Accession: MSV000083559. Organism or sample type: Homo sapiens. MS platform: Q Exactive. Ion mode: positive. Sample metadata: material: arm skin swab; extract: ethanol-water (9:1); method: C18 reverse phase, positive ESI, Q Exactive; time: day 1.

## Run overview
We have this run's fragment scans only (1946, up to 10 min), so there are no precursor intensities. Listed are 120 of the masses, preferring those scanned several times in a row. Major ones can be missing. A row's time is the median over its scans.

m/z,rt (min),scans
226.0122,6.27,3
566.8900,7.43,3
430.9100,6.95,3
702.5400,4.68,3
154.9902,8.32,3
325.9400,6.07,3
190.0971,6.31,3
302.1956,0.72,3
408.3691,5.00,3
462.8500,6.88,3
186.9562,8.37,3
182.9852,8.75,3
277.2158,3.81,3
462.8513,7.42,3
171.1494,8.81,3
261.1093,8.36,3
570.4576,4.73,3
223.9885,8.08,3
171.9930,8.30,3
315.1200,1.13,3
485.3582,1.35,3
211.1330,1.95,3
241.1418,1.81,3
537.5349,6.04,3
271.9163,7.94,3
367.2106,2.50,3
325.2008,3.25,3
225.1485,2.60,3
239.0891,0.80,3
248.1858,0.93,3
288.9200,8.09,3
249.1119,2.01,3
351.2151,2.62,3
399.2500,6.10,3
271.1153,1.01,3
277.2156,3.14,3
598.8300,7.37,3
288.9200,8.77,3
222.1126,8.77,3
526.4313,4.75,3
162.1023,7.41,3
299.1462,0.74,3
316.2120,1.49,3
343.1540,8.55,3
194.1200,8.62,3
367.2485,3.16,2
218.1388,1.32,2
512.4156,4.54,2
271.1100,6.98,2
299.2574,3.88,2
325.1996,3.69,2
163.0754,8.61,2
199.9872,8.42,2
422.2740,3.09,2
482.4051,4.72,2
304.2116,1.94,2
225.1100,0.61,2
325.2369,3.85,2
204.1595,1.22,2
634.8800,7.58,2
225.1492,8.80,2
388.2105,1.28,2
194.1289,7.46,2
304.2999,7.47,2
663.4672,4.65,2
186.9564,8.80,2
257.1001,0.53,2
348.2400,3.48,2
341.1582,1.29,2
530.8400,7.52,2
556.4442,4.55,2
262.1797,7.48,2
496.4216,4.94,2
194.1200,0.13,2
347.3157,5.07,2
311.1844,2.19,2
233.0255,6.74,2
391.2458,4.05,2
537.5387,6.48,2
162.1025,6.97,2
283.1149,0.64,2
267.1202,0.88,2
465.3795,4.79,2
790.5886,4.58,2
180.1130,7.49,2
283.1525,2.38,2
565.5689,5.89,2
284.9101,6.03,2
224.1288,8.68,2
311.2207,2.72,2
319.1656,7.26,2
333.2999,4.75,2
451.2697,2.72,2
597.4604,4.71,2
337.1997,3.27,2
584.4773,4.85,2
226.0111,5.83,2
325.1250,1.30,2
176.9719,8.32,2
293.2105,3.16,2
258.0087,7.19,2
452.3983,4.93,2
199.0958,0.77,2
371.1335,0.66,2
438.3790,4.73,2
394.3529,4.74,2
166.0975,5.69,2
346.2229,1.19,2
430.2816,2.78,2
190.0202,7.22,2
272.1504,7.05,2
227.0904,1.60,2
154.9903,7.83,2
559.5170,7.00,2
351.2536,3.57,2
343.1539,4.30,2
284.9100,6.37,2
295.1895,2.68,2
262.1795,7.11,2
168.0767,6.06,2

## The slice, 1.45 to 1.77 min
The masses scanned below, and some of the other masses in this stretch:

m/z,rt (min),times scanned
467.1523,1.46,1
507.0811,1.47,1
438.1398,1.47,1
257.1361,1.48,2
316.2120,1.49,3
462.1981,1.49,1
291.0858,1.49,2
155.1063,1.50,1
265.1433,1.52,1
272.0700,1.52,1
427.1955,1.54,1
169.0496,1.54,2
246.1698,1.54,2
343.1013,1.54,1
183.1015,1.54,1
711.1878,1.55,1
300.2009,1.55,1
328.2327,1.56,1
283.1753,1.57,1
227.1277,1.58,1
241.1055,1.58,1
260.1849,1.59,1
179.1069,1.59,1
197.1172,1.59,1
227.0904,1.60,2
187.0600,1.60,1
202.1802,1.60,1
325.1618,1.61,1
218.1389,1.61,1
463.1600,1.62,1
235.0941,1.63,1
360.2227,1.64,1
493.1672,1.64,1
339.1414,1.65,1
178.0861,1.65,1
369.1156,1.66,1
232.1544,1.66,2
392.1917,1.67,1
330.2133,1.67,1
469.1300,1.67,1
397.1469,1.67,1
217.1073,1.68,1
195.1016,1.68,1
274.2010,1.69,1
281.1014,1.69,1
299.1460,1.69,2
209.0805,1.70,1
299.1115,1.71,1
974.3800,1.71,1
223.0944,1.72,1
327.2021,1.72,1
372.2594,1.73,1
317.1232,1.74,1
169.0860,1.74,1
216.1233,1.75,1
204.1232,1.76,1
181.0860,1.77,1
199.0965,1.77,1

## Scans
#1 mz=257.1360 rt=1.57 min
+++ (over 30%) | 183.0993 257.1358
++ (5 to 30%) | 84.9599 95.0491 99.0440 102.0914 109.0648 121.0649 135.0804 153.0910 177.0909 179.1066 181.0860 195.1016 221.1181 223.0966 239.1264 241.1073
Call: Likely formula C11H22O5 ([M+Na]+, ion C11H22NaO5+). This scan alone may not settle the call.
Peaks: 95.0491 C6H7O+ | 99.0440 C5H7O2+ | 109.0648 C7H9O+ | 121.0649 C8H9O+ | 135.0804 C9H11O+ | 153.0910 C9H13O2+ | 179.1066 C11H15O2+ | 183.0993 C8H16NaO3+ | 239.1264 C11H20NaO4+ | 257.1358 C11H22NaO5+ precursor

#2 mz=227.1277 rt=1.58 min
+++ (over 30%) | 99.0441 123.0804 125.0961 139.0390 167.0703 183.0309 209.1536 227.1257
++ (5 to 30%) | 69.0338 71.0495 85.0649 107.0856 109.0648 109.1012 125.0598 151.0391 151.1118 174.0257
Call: By mass alone: 109.1012 C8H13+, 107.0856 C8H11+, 71.0495 C4H7O+.

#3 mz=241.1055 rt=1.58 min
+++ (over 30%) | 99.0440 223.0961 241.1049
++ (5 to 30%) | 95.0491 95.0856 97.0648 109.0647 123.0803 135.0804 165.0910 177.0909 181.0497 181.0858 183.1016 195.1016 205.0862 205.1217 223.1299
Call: Losses from the precursor: H2O to 223.0961. Formula candidates: C12H17O5+ 0.85. Top candidate: [M+H]+ of C12H16O5. Assuming C12H17O5+: assigned product ions: 223.0961 C12H15O4+, 205.0862 C12H13O3+, 195.1016 C11H15O3+, 183.1016 C10H15O3+, 181.0858 C10H13O3+, 181.0497 C9H9O4+, 177.0909 C11H13O2+, 165.0910 C10H13O2+, 135.0804 C9H11O+, 123.0803 C8H11O+, 109.0647 C7H9O+, 99.0440 C5H7O2+, 97.0648 C6H9O+, 95.0856 C7H11+, 95.0491 C6H7O+.

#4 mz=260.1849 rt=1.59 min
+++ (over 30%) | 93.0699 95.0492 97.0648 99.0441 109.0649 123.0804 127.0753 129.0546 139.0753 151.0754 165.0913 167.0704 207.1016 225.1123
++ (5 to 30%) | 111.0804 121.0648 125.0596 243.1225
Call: Likely formula C13H22O4 ([M+NH4]+, ion C13H26NO4+). This scan alone may not settle the call.
Peaks: 93.0699 C7H9+ | 95.0492 C6H7O+ | 97.0648 C6H9O+ | 99.0441 C5H7O2+ | 109.0649 C7H9O+ | 111.0804 C7H11O+ | 121.0648 C8H9O+ | 123.0804 C8H11O+ | 125.0596 C7H9O2+ | 127.0753 C7H11O2+ | 129.0546 C6H9O3+ | 139.0753 C8H11O2+ | 165.0913 C10H13O2+

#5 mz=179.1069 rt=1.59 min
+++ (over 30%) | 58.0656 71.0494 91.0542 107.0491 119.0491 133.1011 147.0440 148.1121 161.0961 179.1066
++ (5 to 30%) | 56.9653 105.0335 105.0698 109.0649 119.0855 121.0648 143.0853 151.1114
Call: Losses from the precursor: H2O to 161.0961, CO to 151.1114, CH2O2 to 133.1011, C2H4O2 to 119.0855. By mass alone: 133.1011 C10H13+, 119.0855 C9H11+, 105.0698 C8H9+, 91.0542 C7H7+, 71.0494 C4H7O+, 58.0656 C3H8N+. Possible markers: 91.0542 (benzyl or tropylium).

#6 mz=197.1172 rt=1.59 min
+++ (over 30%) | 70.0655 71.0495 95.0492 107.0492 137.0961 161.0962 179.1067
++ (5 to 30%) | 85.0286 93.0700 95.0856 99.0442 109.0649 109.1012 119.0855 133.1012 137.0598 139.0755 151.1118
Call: Losses from the precursor: H2O to 179.1067, 2 H2O to 161.0962, C2H4O2 to 137.0961, CH2O2 + H2O to 133.1012. By mass alone: 133.1012 C10H13+, 119.0855 C9H11+, 109.1012 C8H13+, 95.0856 C7H11+, 93.0700 C7H9+, 85.0286 C4H5O2+, 71.0495 C4H7O+.

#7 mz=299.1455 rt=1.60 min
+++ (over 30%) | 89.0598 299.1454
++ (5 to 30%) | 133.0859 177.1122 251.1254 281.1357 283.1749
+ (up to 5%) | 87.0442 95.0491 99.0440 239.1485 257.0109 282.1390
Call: Likely formula C13H24O6 ([M+Na]+, ion C13H24NaO6+). This scan alone may not settle the call.
Peaks: 87.0442 C4H7O2+ | 89.0598 C4H9O2+ | 99.0440 C5H7O2+ | 133.0859 C6H13O3+ | 177.1122 C8H17O4+ | 251.1254 C12H20NaO4+ | 281.1357 C13H22NaO5+ | 299.1454 C13H24NaO6+ precursor

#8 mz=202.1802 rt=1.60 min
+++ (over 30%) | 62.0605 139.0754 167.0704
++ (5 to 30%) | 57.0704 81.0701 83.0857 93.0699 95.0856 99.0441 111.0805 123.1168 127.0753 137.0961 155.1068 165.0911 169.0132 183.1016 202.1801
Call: Best ion formula, uncertain: C11H24NO2+. Some main peaks are unassigned, so the spectrum may be mixed.

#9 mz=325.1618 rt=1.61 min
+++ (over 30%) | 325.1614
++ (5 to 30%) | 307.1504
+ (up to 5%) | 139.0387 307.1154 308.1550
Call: Best ion formula, uncertain: C15H26NaO6+.
Peaks: 139.0387 C7H7O3+ | 307.1504 C15H24NaO5+ | 325.1614 C15H26NaO6+ precursor

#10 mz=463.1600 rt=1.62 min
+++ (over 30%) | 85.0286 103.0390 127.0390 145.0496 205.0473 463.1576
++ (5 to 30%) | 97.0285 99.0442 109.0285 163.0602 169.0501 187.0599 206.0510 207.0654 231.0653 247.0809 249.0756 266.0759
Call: [M+Na]+ of C21H28O10; best candidate, uncertain: COc1cc(C(O)C(CO)Oc2c(OC)cc(C(O)C(O)CO)cc2OC)ccc1O. This scan alone may not settle the call.
Structure candidates for C21H28O10 [M+Na]+, most likely first: COc1cc(C(O)C(CO)Oc2c(OC)cc(C(O)C(O)CO)cc2OC)ccc1O (50%) | not listed (50%)
Peaks: 85.0286 C4H5O2+ | 97.0285 C5H5O2+ | 99.0442 C5H7O2+ | 103.0390 C4H7O3+ | 109.0285 C6H5O2+ | 127.0390 C6H7O3+ | 145.0496 C6H9O4+ | 163.0602 C6H11O5+ | 169.0501 C8H9O4+ | 187.0599 C8H11O5+ | 205.0473 C9H10NaO4+ | 207.0654 C11H11O4+ | 231.0653 C13H11O4+ | 247.0809 C10H15O7+ | 249.0756 C13H13O5+ | 266.0759 C11H15NaO6+• | 463.1576 C21H28NaO10+ precursor

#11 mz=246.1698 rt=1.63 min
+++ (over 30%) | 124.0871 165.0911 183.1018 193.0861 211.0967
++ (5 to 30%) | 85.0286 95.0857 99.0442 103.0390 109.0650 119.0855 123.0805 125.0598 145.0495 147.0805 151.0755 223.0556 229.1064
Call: Likely formula C12H20O4 ([M+NH4]+, ion C12H24NO4+).
Peaks: 85.0286 C4H5O2+ | 95.0857 C7H11+ | 99.0442 C5H7O2+ | 103.0390 C4H7O3+ | 109.0650 C7H9O+ | 119.0855 C9H11+ | 123.0805 C8H11O+ | 125.0598 C7H9O2+ | 145.0495 C6H9O4+ | 147.0805 C10H11O+ | 151.0755 C9H11O2+ | 165.0911 C10H13O2+ | 183.1018 C10H15O3+

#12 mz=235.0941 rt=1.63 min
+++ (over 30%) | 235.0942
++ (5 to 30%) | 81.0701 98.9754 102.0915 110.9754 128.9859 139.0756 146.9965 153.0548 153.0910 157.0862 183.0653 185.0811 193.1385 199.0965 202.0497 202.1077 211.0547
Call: Best ion formula, uncertain: C11H16NaO4+.
Peaks: 81.0701 C6H9+ | 139.0756 C8H11O2+ | 153.0548 C8H9O3+ | 153.0910 C9H13O2+ | 157.0862 C8H13O3+ | 183.0653 C9H11O4+ | 185.0811 C9H13O4+ | 199.0965 C10H15O4+ | 235.0942 C11H16NaO4+ precursor

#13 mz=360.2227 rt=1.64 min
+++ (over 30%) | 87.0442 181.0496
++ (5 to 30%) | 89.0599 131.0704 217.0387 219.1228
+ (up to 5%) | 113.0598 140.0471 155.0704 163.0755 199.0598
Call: Best ion formula, uncertain: C14H34NO9+.
Peaks: 87.0442 C4H7O2+ | 89.0599 C4H9O2+ | 131.0704 C6H11O3+ | 155.0704 C8H11O3+ | 163.0755 C10H11O2+ | 181.0496 C9H9O4+

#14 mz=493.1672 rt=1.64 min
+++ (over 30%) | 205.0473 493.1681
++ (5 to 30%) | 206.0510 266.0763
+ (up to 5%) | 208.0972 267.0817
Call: Likely formula C22H30O11 ([M+Na]+, ion C22H30NaO11+). This scan alone may not settle the call.
Structure candidates for C22H30O11 [M+Na]+, most likely first: COc1cc(C(O)C(CO)Oc2c(OC)cc(C(O)C(O)CO)cc2OC)cc(OC)c1O (in silico) (16%) | not listed (84%)
Peaks: 205.0473 C9H10NaO4+ | 266.0763 C11H15NaO6+• | 493.1681 C22H30NaO11+ precursor

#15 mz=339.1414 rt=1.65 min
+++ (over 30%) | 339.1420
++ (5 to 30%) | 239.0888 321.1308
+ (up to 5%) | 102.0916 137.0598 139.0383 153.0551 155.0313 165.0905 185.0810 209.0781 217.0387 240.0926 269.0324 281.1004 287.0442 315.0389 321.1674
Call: Best ion formula, uncertain: C15H24NaO7+.
Peaks: 137.0598 C8H9O2+ | 139.0383 C7H7O3+ | 153.0551 C8H9O3+ | 155.0313 C5H8NaO4+ | 165.0905 C10H13O2+ | 185.0810 C9H13O4+ | 209.0781 C9H14NaO4+ | 239.0888 C10H16NaO5+ | 321.1308 C15H22NaO6+ | 339.1420 C15H24NaO7+ precursor

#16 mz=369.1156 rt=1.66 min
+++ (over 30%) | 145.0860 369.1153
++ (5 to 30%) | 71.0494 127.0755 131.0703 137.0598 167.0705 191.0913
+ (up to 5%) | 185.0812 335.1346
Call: Likely formula C15H22O9 ([M+Na]+, ion C15H22NaO9+). This scan alone may not settle the call.
Peaks: 71.0494 C4H7O+ | 127.0755 C7H11O2+ | 131.0703 C6H11O3+ | 137.0598 C8H9O2+ | 145.0860 C7H13O3+ | 167.0705 C9H11O3+ | 185.0812 C9H13O4+ | 191.0913 C8H15O5+ | 369.1153 C15H22NaO9+ precursor

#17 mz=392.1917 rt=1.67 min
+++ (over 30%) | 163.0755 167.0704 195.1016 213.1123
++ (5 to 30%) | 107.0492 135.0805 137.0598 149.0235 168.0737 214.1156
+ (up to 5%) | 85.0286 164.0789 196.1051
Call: [M+NH4]+ of C17H26O9; a weak lead is Dihydrosyringin, COc1cc(CCCO)cc(OC)c1OC1OC(CO)C(O)C(O)C1O or something close to it. Class: Organooxygen compounds.
Peaks: 85.0286 C4H5O2+ | 107.0492 C7H7O+ | 135.0805 C9H11O+ | 137.0598 C8H9O2+ | 149.0235 C8H5O3+ | 163.0755 C10H11O2+ | 167.0704 C9H11O3+ | 195.1016 C11H15O3+ | 213.1123 C11H17O4+

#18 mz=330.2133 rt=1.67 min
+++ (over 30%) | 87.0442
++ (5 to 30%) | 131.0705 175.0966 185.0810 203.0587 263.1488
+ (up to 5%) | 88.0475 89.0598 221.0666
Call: Best ion formula, uncertain: C13H32NO8+. This ion alone may not settle the call.
Peaks: 87.0442 C4H7O2+ | 131.0705 C6H11O3+ | 175.0966 C8H15O4+ | 263.1488 C12H23O6+

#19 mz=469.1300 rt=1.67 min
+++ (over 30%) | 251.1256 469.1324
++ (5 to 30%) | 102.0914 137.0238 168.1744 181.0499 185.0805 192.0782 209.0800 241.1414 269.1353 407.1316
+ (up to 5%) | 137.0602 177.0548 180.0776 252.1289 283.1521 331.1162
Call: Likely formula C19H26O12 ([M+Na]+, ion C19H26NaO12+).
Structure candidates for C19H26O12 [M+Na]+, most likely first: COc1cc(OC2OC(COC(=O)CC(C)(O)CC(=O)O)C(O)C(O)C2O)ccc1O (28%) | not listed (72%)
Peaks: 137.0238 C7H5O3+ | 137.0602 C8H9O2+ | 177.0548 C10H9O3+ | 180.0776 C10H12O3+• | 181.0499 C9H9O4+ | 185.0805 C9H13O4+ | 192.0782 C11H12O3+• | 209.0800 C11H13O4+ | 241.1414 C11H22NaO4+ | 251.1256 C12H20NaO4+ | 269.1353 C12H22NaO5+ | 407.1316 C18H24NaO9+ | 469.1324 C19H26NaO12+ precursor

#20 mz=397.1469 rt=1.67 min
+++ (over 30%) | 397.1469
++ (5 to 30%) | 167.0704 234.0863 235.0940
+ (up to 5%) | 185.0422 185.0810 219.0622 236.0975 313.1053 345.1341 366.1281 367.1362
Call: Comes out with scan 17, and the two masses fit one molecule, C17H26O9, as [M+NH4]+ there and [M+Na]+ here. [M+Na]+ of C17H26O9; a weak lead is Dihydrosyringin, COc1cc(CCCO)cc(OC)c1OC1OC(CO)C(O)C(O)C1O or something close to it.
Structure candidates for C17H26O9 [M+Na]+, most likely first: Dihydrosyringin, COc1cc(CCCO)cc(OC)c1OC1OC(CO)C(O)C(O)C1O (41%) | not listed (59%)
Peaks: 167.0704 C9H11O3+ | 185.0422 C6H10NaO5+ | 219.0622 C10H12NaO4+ | 234.0863 C11H15NaO4+• | 235.0940 C11H16NaO4+ | 367.1362 C16H24NaO8+ | 397.1469 C17H26NaO9+ precursor

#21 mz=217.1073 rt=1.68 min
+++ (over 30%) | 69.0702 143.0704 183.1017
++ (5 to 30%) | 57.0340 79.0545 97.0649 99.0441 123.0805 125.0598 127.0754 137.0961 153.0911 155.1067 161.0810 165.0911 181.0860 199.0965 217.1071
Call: Ion formula C10H17O5+; adduct and structure open.
Peaks: 57.0340 C3H5O+ | 69.0702 C5H9+ | 79.0545 C6H7+ | 97.0649 C6H9O+ | 99.0441 C5H7O2+ | 123.0805 C8H11O+ | 125.0598 C7H9O2+ | 127.0754 C7H11O2+ | 137.0961 C9H13O+ | 143.0704 C7H11O3+ | 153.0911 C9H13O2+ | 155.1067 C9H15O2+ | 161.0810 C7H13O4+ | 181.0860 C10H13O3+ | 199.0965 C10H15O4+ | 217.1071 C10H17O5+ precursor

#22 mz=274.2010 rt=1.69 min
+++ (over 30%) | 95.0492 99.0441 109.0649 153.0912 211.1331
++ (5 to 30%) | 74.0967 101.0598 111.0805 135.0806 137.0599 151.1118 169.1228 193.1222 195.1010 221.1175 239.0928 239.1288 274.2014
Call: Ion formula C14H28NO4+; adduct and structure open. This scan alone may not settle the call.
Peaks: 95.0492 C6H7O+ | 99.0441 C5H7O2+ | 101.0598 C5H9O2+ | 109.0649 C7H9O+ | 111.0805 C7H11O+ | 135.0806 C9H11O+ | 137.0599 C8H9O2+ | 169.1228 C10H17O2+ | 193.1222 C12H17O2+ | 211.1331 C12H19O3+ | 274.2014 C14H28NO4+ precursor

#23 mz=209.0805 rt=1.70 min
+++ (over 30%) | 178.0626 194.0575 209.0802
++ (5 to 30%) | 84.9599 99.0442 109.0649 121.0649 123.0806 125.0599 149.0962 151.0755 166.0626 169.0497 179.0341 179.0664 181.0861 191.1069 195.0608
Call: Best ion formula, uncertain: C11H13O4+.
Peaks: 99.0442 C5H7O2+ | 109.0649 C7H9O+ | 121.0649 C8H9O+ | 123.0806 C8H11O+ | 125.0599 C7H9O2+ | 151.0755 C9H11O2+ | 166.0626 C9H10O3+• | 169.0497 C8H9O4+ | 178.0626 C10H10O3+• | 179.0341 C9H7O4+ | 181.0861 C10H13O3+ | 194.0575 C10H10O4+• | 209.0802 C11H13O4+ precursor

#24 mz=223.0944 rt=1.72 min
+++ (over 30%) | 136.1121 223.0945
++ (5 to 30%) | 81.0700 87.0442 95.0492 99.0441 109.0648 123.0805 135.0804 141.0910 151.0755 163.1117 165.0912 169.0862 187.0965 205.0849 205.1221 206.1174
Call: Likely formula C10H16O4 ([M+Na]+, ion C10H16NaO4+). This scan alone may not settle the call.
Peaks: 81.0700 C6H9+ | 87.0442 C4H7O2+ | 95.0492 C6H7O+ | 99.0441 C5H7O2+ | 109.0648 C7H9O+ | 123.0805 C8H11O+ | 135.0804 C9H11O+ | 141.0910 C8H13O2+ | 151.0755 C9H11O2+ | 165.0912 C10H13O2+ | 169.0862 C9H13O3+ | 187.0965 C9H15O4+ | 205.0849 C10H14NaO3+ | 223.0945 C10H16NaO4+ precursor

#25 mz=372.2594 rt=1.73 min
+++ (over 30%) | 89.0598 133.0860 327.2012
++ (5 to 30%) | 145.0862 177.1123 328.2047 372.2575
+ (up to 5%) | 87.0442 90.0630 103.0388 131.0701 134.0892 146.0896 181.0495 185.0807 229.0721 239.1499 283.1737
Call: Likely formula C16H34O8 ([M+NH4]+, ion C16H38NO8+).
Peaks: 89.0598 C4H9O2+ | 133.0860 C6H13O3+ | 145.0862 C7H13O3+ | 177.1123 C8H17O4+ | 185.0807 C9H13O4+ | 239.1499 C10H23O6+ | 283.1737 C12H27O7+ | 327.2012 C14H31O8+ | 372.2575 C16H38NO8+ precursor

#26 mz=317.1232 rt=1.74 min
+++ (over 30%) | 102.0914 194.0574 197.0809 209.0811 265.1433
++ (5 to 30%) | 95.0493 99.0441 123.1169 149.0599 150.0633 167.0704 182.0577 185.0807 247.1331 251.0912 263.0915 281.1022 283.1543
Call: Likely formula C14H20O8 ([M+H]+, ion C14H21O8+).
Peaks: 95.0493 C6H7O+ | 99.0441 C5H7O2+ | 123.1169 C9H15+ | 149.0599 C9H9O2+ | 167.0704 C9H11O3+ | 182.0577 C9H10O4+• | 185.0807 C9H13O4+ | 194.0574 C10H10O4+• | 197.0809 C10H13O4+ | 209.0811 C11H13O4+ | 251.0912 C13H15O5+ | 263.0915 C14H15O5+ | 281.1022 C14H17O6+

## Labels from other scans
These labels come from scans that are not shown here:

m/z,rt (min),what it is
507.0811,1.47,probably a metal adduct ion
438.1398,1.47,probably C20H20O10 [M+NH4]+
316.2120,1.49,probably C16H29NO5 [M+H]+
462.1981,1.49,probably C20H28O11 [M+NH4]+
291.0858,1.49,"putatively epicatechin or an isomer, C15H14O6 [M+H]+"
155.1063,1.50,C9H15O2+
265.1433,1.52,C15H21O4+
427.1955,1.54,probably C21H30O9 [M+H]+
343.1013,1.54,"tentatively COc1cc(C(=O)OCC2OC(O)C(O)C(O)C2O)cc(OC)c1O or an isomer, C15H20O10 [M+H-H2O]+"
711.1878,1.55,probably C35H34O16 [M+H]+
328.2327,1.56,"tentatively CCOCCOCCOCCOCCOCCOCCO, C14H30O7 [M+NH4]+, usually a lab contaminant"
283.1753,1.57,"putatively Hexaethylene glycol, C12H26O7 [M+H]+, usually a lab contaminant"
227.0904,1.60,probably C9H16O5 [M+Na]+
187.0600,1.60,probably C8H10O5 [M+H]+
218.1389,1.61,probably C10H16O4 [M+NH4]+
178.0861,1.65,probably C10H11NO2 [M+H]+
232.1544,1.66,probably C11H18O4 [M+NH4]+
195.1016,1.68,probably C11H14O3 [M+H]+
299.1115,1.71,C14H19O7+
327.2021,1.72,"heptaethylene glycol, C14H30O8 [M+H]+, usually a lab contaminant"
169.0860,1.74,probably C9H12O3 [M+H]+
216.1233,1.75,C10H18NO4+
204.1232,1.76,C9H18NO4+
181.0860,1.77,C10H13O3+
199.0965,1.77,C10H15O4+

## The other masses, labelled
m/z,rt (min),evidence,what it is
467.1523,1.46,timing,probably [M+Na]+ of the molecule that gives 462.1981 (C20H28O11)
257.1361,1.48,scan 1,probably C11H22O5 [M+Na]+
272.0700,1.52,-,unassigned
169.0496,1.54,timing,probably [M+H-H2O]+ of the molecule that gives 187.0600 (C8H10O5)
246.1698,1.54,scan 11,probably C12H20O4 [M+NH4]+
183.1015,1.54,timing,probably [M+H-H2O]+ of the molecule that gives 218.1389 (C10H16O4)
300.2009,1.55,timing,"probably [M+NH4]+ of the molecule that gives 283.1753 (putatively Hexaethylene glycol), usually a lab contaminant"
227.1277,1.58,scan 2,unassigned
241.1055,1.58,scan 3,unassigned
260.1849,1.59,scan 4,probably C13H22O4 [M+NH4]+
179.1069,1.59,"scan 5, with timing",probably [M+H-2H2O]+ of the molecule that gives 232.1544 (C11H18O4)
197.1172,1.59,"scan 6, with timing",probably [M+H-H2O]+ of the molecule that gives 232.1544 (C11H18O4)
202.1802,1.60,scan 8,tentatively C11H24NO2+ (the spectrum may be mixed)
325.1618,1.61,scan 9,tentatively C15H26NaO6+
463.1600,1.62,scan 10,"tentatively COc1cc(C(O)C(CO)Oc2c(OC)cc(C(O)C(O)CO)cc2OC)ccc1O, C21H28O10 [M+Na]+"
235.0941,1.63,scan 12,tentatively C11H16NaO4+
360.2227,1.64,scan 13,tentatively C14H34NO9+
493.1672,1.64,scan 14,probably C22H30O11 [M+Na]+
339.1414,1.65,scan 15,tentatively C15H24NaO7+
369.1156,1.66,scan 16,probably C15H22O9 [M+Na]+
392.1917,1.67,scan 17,"tentatively Dihydrosyringin or an isomer, C17H26O9 [M+NH4]+"
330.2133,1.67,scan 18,tentatively C13H32NO8+
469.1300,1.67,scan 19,probably C19H26O12 [M+Na]+
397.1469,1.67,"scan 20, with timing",probably [M+Na]+ of the molecule that gives 392.1917 (tentatively Dihydrosyringin or an isomer)
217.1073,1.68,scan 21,C10H17O5+
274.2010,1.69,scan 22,probably C14H28NO4+
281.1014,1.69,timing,probably [M+H-2H2O]+ of the molecule that gives 317.1232 (C14H20O8)
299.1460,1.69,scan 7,probably C13H24O6 [M+Na]+
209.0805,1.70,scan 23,tentatively C11H13O4+
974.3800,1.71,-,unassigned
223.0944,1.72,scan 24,probably C10H16O4 [M+Na]+
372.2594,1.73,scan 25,probably C16H34O8 [M+NH4]+
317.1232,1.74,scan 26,probably C14H20O8 [M+H]+

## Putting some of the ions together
- At 1.49 min, 2 masses probably come from one molecule, C20H28O11: 462.1981 [M+NH4]+ and 467.1523 [M+Na]+.
- At 1.57 min, 2 masses probably come from one molecule, putatively Hexaethylene glycol (C12H26O7), usually a lab contaminant: 283.1753 [M+H]+ and 300.2009 [M+NH4]+.
- At 1.60 min, 2 masses probably come from one molecule, C8H10O5: 187.0600 [M+H]+ and 169.0496 [M+H-H2O]+.
- At 1.61 min, 2 masses probably come from one molecule, C10H16O4: 218.1389 [M+NH4]+ and 183.1015 [M+H-H2O]+.
- At 1.66 min, 3 masses probably come from one molecule, C11H18O4: 232.1544 [M+NH4]+, 197.1172 [M+H-H2O]+ and 179.1069 [M+H-2H2O]+.
- At 1.67 min, 2 masses probably come from one molecule, tentatively Dihydrosyringin or an isomer (C17H26O9): 392.1917 [M+NH4]+ and 397.1469 [M+Na]+.
- At 1.74 min, 2 masses probably come from one molecule, C14H20O8: 317.1232 [M+H]+ and 281.1014 [M+H-2H2O]+.